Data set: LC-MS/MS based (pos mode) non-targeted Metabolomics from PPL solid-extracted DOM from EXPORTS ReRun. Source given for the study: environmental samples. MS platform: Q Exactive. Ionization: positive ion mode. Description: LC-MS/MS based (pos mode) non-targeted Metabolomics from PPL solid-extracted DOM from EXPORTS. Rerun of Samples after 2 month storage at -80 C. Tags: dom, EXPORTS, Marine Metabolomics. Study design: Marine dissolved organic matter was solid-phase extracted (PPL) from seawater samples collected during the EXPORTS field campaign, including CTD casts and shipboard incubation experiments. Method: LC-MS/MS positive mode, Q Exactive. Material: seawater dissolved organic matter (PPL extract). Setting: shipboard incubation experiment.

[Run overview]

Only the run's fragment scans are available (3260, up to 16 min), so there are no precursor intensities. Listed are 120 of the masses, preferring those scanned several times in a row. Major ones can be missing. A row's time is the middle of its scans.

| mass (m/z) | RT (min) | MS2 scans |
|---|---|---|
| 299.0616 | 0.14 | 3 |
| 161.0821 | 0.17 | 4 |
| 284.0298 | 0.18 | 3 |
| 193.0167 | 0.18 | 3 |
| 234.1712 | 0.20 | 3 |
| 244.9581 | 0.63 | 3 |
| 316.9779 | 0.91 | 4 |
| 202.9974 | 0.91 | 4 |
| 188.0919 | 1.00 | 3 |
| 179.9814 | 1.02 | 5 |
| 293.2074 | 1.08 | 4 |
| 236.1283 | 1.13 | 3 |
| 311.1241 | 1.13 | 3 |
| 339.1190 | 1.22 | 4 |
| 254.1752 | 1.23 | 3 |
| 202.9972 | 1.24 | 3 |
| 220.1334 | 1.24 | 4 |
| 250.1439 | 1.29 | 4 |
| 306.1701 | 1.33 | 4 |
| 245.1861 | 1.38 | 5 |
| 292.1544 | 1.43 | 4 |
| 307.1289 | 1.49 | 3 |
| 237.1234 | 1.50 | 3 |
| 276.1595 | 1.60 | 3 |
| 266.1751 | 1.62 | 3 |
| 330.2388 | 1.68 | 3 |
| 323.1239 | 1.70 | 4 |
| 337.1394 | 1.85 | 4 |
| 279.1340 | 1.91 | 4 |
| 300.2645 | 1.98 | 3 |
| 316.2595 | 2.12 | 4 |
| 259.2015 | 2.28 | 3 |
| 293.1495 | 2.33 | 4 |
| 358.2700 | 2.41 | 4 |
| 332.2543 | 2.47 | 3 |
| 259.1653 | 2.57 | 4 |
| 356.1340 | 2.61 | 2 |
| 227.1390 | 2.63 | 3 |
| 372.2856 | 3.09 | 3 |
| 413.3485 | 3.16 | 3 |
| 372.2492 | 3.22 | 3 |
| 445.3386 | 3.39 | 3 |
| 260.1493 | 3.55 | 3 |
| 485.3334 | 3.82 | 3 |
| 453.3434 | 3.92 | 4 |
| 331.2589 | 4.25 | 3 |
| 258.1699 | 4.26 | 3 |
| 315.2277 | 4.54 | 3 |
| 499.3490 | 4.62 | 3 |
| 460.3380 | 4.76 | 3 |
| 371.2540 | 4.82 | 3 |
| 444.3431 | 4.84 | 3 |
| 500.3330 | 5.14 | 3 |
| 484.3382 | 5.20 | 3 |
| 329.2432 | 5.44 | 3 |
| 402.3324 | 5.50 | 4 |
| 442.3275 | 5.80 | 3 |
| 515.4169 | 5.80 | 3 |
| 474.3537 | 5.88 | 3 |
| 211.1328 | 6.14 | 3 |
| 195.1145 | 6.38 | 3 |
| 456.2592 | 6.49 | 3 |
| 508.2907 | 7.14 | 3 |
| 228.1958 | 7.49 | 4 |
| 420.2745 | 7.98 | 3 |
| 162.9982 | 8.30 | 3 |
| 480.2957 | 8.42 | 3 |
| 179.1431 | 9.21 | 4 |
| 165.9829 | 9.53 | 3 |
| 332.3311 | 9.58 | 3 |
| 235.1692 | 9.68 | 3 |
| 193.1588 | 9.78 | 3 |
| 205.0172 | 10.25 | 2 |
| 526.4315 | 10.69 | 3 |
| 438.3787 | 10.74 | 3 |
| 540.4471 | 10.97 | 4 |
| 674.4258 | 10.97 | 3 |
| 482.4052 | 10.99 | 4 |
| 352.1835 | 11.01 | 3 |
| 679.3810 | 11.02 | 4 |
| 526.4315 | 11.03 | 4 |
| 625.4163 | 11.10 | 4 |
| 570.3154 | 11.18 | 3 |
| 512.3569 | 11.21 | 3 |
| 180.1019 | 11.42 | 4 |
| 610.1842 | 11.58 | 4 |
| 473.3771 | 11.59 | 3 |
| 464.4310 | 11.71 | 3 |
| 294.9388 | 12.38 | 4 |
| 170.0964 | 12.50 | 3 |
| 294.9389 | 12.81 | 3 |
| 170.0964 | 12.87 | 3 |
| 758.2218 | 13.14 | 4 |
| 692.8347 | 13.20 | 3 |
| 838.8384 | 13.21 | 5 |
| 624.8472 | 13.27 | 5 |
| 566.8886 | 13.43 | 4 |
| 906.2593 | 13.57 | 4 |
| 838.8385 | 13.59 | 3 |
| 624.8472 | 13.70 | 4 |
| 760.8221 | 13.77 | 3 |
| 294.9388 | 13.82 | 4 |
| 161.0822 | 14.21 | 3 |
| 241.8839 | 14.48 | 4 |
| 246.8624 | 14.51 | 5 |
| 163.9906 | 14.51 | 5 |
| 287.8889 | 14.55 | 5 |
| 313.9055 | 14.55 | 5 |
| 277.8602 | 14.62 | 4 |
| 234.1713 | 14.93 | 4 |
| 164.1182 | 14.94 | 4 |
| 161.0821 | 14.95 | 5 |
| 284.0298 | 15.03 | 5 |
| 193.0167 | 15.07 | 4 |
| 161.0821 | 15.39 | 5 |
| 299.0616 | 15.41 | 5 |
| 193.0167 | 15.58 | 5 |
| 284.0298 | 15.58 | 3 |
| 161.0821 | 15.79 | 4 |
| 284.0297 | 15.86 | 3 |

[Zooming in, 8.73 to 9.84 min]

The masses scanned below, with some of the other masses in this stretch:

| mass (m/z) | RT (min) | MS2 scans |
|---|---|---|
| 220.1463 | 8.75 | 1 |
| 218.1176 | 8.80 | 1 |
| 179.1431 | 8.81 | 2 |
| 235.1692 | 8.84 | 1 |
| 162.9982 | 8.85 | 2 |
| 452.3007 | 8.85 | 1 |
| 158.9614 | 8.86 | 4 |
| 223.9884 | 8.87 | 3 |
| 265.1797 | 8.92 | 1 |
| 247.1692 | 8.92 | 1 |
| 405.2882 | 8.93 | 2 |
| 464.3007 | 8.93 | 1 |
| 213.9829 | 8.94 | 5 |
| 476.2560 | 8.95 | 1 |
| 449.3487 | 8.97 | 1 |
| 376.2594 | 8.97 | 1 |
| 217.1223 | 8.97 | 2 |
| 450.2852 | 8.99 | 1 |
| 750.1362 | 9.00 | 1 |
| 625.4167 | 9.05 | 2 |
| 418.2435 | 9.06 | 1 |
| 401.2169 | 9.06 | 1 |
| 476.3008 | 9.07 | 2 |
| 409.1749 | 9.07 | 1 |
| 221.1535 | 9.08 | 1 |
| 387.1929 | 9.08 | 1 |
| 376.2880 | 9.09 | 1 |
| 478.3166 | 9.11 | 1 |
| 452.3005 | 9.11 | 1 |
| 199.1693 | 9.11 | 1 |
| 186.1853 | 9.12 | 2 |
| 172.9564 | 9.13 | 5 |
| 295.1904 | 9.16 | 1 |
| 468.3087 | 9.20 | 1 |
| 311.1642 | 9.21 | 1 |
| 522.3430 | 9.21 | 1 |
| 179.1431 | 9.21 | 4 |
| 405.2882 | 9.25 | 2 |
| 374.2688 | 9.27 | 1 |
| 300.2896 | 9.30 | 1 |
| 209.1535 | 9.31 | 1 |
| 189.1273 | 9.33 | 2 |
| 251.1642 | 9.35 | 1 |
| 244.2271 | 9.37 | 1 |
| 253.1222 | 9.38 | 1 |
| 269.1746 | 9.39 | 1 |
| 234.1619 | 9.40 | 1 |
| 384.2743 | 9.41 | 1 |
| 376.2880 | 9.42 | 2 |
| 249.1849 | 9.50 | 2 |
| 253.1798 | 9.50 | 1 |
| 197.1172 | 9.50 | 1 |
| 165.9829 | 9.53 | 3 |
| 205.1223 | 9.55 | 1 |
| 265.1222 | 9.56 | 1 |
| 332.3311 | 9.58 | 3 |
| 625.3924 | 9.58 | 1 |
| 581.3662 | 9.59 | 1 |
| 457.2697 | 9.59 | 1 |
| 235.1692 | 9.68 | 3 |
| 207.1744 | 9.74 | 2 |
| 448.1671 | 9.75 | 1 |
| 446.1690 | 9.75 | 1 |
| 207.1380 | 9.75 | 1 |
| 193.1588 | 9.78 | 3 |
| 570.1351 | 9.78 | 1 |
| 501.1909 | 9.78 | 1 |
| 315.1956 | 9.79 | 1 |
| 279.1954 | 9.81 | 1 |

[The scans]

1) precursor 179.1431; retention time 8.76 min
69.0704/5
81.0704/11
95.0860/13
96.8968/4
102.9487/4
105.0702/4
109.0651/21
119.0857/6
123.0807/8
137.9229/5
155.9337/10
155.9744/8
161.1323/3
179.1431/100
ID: Likely formula C12H18O ([M+H]+, ion C12H19O+).
Annotated peaks:
69.0704: C5H9+
81.0704: C6H9+ (C6H10O lost)
95.0860: C7H11+ (C5H8O lost)
105.0702: C8H9+ (C4H10O lost)
109.0651: C7H9O+ (C5H10 lost)
119.0857: C9H11+ (C3H8O lost)
123.0807: C8H11O+ (C4H8 lost)
161.1323: C12H17+ (H2O lost)
179.1431: C12H19O+ (precursor)

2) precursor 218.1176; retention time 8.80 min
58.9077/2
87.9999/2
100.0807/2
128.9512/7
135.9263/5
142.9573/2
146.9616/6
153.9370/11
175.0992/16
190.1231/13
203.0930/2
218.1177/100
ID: The ion is C13H16NO2+.

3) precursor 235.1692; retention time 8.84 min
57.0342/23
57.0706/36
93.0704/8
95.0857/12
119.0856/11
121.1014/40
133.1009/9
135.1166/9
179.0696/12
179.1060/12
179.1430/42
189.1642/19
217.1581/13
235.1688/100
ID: Likely formula C15H22O2 ([M+H]+, ion C15H23O2+).
Annotated peaks:
57.0342: C3H5O+
57.0706: C4H9+
93.0704: C7H9+
95.0857: C7H11+
119.0856: C9H11+
121.1014: C9H13+
133.1009: C10H13+
135.1166: C10H15+
179.1430: C12H19O+ (C3H4O lost)
189.1642: C14H21+ (CH2O2 lost)
235.1688: C15H23O2+ (precursor)

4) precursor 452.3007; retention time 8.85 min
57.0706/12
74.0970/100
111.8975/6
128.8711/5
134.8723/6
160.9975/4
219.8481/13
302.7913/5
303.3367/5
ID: Ion formula probably C25H42NO6+. A better scan would help confirm this.
Annotated peaks:
57.0706: C4H9+
74.0970: C4H12N+

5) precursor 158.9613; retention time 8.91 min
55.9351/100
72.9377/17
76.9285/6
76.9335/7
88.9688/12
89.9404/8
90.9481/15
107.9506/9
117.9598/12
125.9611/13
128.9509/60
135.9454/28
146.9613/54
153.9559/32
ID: Likely salt cluster ion.

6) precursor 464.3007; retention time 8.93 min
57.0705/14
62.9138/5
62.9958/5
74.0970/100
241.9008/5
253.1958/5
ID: Ion formula probably C26H42NO6+. A better scan would help confirm this.
Annotated peaks:
57.0705: C4H9+
253.1958: C19H25+

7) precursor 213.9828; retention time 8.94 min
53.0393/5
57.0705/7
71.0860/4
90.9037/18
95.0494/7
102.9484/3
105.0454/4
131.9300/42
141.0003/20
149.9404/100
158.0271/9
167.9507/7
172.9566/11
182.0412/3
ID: Likely inorganic or metal-containing ion. A better scan would help confirm this.

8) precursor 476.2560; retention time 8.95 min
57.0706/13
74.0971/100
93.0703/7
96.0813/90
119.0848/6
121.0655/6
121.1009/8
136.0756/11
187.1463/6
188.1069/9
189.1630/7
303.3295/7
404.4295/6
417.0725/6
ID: By mass alone: 121.0655 C8H9O+, 96.0813 C6H10N+, 93.0703 C7H9+, 74.0971 C4H12N+.

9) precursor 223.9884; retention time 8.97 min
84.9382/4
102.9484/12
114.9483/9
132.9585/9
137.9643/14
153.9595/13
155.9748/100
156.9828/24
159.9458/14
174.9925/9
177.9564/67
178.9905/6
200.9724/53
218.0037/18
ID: Likely inorganic or metal-containing ion.

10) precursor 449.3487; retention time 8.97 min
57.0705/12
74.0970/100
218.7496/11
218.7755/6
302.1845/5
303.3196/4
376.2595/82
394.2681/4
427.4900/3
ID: Formula candidates: C25H45N4O3+ 0.44. By mass alone: 74.0970 C4H12N+.

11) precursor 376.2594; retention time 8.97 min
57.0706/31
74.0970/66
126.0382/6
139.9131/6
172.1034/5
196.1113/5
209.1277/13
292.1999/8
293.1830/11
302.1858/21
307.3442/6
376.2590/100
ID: Likely CC(C)(C)C(=O)Nc1cc(NC(=O)C(C)(C)C)cc(NC(=O)C(C)(C)C)c1 (C21H33N3O3, [M+H]+). Likely class: Benzene and substituted derivatives. A better scan would help confirm this.
Ranked candidates for C21H33N3O3 [M+H]+:
CC(C)(C)C(=O)Nc1cc(NC(=O)C(C)(C)C)cc(NC(=O)C(C)(C)C)c1 (0.70)
something else (0.30)
Annotated peaks:
57.0706: C4H9+
74.0970: C4H12N+
376.2590: C21H34N3O3+ (precursor)

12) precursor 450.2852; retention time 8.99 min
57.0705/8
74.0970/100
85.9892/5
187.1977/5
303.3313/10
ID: Ion formula probably C25H40NO6+. A better scan would help confirm this.
Annotated peaks:
57.0705: C4H9+
74.0970: C4H12N+

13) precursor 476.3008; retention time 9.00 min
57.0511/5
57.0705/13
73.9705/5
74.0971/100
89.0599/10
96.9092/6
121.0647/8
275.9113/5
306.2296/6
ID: Ion formula probably C27H42NO6+. A better scan would help confirm this.
Annotated peaks:
57.0705: C4H9+
121.0647: C8H9O+

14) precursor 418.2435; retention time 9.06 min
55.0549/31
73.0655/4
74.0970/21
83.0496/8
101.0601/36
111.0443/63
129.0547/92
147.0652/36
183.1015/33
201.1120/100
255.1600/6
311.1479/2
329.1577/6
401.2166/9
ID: The ion is C20H36NO8+.
Annotated peaks:
55.0549: C4H7+
83.0496: C5H7O+
101.0601: C5H9O2+
111.0443: C6H7O2+
129.0547: C6H9O3+
147.0652: C6H11O4+
183.1015: C10H15O3+
201.1120: C10H17O4+
255.1600: C14H23O4+

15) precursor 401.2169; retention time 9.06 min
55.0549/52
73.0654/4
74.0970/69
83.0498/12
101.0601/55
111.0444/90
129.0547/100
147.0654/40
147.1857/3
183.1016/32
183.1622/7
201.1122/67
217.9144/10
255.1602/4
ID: The ion is C20H33O8+. Likely class: Carboxylic acids and derivatives.
Annotated peaks:
55.0549: C4H7+
83.0498: C5H7O+
101.0601: C5H9O2+
111.0444: C6H7O2+
129.0547: C6H9O3+
147.0654: C6H11O4+
183.1016: C10H15O3+
201.1122: C10H17O4+
255.1602: C14H23O4+

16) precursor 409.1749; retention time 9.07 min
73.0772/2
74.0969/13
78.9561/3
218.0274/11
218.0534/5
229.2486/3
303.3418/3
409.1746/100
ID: Ion formula probably C21H26N2NaO5+. Another ion of the same compound would help confirm this.

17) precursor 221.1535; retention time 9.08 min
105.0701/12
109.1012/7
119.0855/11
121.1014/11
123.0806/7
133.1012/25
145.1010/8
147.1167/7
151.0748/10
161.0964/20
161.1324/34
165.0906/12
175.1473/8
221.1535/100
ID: The ion is C14H21O2+.
Annotated peaks:
105.0701: C8H9+
109.1012: C8H13+
119.0855: C9H11+
121.1014: C9H13+
123.0806: C8H11O+ (C6H10O lost)
133.1012: C10H13+ (C4H8O2 lost)
145.1010: C11H13+ (C3H8O2 lost)
147.1167: C11H15+ (C3H6O2 lost)
151.0748: C9H11O2+ (C5H10 lost)
161.0964: C11H13O+ (C3H8O lost)
161.1324: C12H17+ (C2H4O2 lost)
165.0906: C10H13O2+ (C4H8 lost)
221.1535: C14H21O2+ (precursor)

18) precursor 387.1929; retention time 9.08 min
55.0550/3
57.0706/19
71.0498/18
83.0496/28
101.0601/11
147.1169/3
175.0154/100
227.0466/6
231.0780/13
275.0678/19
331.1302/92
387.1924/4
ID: Ion formula probably C21H27N2O5+.
Annotated peaks:
57.0706: C4H9+
71.0498: C4H7O+
83.0496: C5H7O+
101.0601: C5H9O2+
227.0466: C12H7N2O3+
275.0678: C13H11N2O5+
331.1302: C17H19N2O5+ (C4H8 lost)
387.1924: C21H27N2O5+ (precursor)

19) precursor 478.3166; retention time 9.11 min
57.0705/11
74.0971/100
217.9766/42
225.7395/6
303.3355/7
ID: By mass alone: 74.0971 C4H12N+, 57.0705 C4H9+.

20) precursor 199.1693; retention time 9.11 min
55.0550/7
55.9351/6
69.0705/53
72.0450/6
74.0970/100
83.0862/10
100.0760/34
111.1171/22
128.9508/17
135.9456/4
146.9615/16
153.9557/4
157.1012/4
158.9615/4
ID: The ion is C12H23O2+. Much of the strong signal is not assigned to this ion.

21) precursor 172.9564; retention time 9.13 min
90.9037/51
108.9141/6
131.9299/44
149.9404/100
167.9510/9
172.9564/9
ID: Likely inorganic or metal-containing ion.

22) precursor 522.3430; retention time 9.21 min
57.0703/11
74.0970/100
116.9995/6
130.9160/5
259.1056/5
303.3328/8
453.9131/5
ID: Ion formula probably C29H48NO7+. Another ion of the same compound would help confirm this.
Annotated peaks:
57.0703: C4H9+
74.0970: C4H12N+

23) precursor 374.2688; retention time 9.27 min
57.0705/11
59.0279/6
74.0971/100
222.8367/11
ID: The ion is C23H36NO3+.
Annotated peaks:
57.0705: C4H9+
74.0971: C4H12N+

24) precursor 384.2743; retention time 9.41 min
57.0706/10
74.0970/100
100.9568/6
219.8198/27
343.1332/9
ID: The ion is C21H38NO5+.
Annotated peaks:
57.0706: C4H9+
74.0970: C4H12N+

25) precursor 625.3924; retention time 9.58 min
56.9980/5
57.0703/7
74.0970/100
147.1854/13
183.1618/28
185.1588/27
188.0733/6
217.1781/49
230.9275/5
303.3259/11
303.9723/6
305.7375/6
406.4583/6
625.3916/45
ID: By mass alone: 74.0970 C4H12N+, 57.0703 C4H9+.

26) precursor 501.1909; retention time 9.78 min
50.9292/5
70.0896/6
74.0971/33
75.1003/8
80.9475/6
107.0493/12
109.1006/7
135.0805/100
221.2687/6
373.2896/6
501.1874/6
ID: By mass alone: 135.0805 C9H11O+, 107.0493 C7H7O+, 74.0971 C4H12N+.

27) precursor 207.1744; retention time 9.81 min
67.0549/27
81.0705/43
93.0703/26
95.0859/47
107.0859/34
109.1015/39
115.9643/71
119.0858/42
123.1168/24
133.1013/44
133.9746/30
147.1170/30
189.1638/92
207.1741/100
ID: The ion is C14H23O+.
Annotated peaks:
67.0549: C5H7+
81.0705: C6H9+
93.0703: C7H9+
95.0859: C7H11+
107.0859: C8H11+
109.1015: C8H13+ (C6H10O lost)
119.0858: C9H11+ (C5H12O lost)
123.1168: C9H15+ (C5H8O lost)
133.1013: C10H13+ (C4H10O lost)
147.1170: C11H15+ (C3H8O lost)
189.1638: C14H21+ (H2O lost)
207.1741: C14H23O+ (precursor)

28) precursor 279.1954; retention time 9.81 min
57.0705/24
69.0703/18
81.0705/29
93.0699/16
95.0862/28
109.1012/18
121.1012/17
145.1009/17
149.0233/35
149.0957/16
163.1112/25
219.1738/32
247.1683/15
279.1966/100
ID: The ion is C17H27O3+.
Annotated peaks:
57.0705: C4H9+
69.0703: C5H9+
81.0705: C6H9+
93.0699: C7H9+
95.0862: C7H11+
109.1012: C8H13+
121.1012: C9H13+
145.1009: C11H13+
149.0957: C10H13O+
163.1112: C11H15O+
279.1966: C17H27O3+ (precursor)

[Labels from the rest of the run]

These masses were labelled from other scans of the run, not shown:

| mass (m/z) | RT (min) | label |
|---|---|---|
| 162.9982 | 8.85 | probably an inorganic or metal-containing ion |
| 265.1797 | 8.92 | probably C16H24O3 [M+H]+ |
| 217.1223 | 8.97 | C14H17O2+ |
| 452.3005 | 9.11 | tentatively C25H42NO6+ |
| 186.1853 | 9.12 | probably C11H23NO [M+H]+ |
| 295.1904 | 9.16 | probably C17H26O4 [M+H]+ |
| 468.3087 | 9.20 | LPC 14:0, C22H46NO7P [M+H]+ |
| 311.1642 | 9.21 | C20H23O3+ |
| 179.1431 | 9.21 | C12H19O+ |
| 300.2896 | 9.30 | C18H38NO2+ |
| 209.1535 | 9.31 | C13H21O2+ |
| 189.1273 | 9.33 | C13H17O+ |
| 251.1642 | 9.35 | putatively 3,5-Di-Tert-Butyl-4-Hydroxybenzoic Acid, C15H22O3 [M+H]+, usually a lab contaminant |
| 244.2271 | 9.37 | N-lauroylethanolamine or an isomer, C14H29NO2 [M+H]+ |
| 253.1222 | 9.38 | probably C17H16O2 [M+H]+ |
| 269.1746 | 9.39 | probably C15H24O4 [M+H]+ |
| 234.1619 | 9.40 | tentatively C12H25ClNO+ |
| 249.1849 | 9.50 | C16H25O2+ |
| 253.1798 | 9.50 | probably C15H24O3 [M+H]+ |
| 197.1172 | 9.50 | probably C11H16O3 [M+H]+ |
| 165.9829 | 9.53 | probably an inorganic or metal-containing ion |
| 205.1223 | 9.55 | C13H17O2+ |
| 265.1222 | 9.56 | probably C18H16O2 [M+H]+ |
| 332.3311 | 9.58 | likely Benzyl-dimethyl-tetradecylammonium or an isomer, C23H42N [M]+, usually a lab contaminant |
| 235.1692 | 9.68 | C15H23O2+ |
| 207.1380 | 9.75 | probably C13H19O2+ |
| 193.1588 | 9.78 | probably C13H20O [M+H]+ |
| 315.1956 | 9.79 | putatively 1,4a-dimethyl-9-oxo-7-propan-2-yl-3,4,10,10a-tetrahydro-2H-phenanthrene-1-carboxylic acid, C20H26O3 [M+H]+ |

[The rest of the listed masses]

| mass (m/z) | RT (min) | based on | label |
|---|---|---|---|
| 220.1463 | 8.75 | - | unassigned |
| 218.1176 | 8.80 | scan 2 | probably C13H16NO2+ |
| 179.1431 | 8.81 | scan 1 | probably C12H18O [M+H]+ |
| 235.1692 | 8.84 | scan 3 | probably C15H22O2 [M+H]+ |
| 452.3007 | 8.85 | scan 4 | tentatively C25H42NO6+ |
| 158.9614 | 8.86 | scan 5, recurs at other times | probably a salt cluster ion (perhaps background, or a peak's tail) |
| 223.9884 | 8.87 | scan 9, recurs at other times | probably an inorganic or metal-containing ion (perhaps background, or a peak's tail) |
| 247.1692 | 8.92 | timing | probably [M+H-H2O]+ of the molecule that gives 265.1797 (C16H24O3) |
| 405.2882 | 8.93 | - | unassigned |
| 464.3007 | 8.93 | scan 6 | tentatively C26H42NO6+ |
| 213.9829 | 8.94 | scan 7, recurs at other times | probably an inorganic or metal-containing ion (perhaps background, or a peak's tail) |
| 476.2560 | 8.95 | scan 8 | unassigned |
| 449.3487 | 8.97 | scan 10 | unassigned |
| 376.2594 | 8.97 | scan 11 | likely CC(C)(C)C(=O)Nc1cc(NC(=O)C(C)(C)C)cc(NC(=O)C(C)(C)C)c1, C21H33N3O3 [M+H]+, usually a lab contaminant |
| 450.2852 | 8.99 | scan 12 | tentatively C25H40NO6+ |
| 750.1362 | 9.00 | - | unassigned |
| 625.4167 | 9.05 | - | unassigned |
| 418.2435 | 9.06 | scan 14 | C20H36NO8+ |
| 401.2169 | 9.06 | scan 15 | C20H33O8+ |
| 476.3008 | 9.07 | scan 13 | tentatively C27H42NO6+ |
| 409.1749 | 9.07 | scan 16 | tentatively C21H26N2NaO5+ |
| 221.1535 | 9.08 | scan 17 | C14H21O2+ |
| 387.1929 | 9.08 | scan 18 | tentatively C21H27N2O5+ |
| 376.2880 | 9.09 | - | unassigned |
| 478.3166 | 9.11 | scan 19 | unassigned |
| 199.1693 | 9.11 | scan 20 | probably C12H23O2+ (the spectrum may be mixed) |
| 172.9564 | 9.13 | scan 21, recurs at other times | probably an inorganic or metal-containing ion (perhaps background, or a peak's tail) |
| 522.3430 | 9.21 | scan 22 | tentatively C29H48NO7+ |
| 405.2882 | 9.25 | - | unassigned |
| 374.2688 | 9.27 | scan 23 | C23H36NO3+ |
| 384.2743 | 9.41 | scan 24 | C21H38NO5+ |
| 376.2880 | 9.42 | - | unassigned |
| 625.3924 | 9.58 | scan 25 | unassigned |
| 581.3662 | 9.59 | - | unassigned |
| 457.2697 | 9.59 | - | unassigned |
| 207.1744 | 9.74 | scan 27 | C14H23O+ |
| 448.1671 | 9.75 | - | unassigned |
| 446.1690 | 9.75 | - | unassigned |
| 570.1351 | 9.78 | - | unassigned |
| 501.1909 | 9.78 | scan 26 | unassigned |
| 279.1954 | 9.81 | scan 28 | C17H27O3+ |

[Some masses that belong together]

- At 8.92 min, 2 masses probably come from one molecule, C16H24O3: 265.1797 [M+H]+ and 247.1692 [M+H-H2O]+.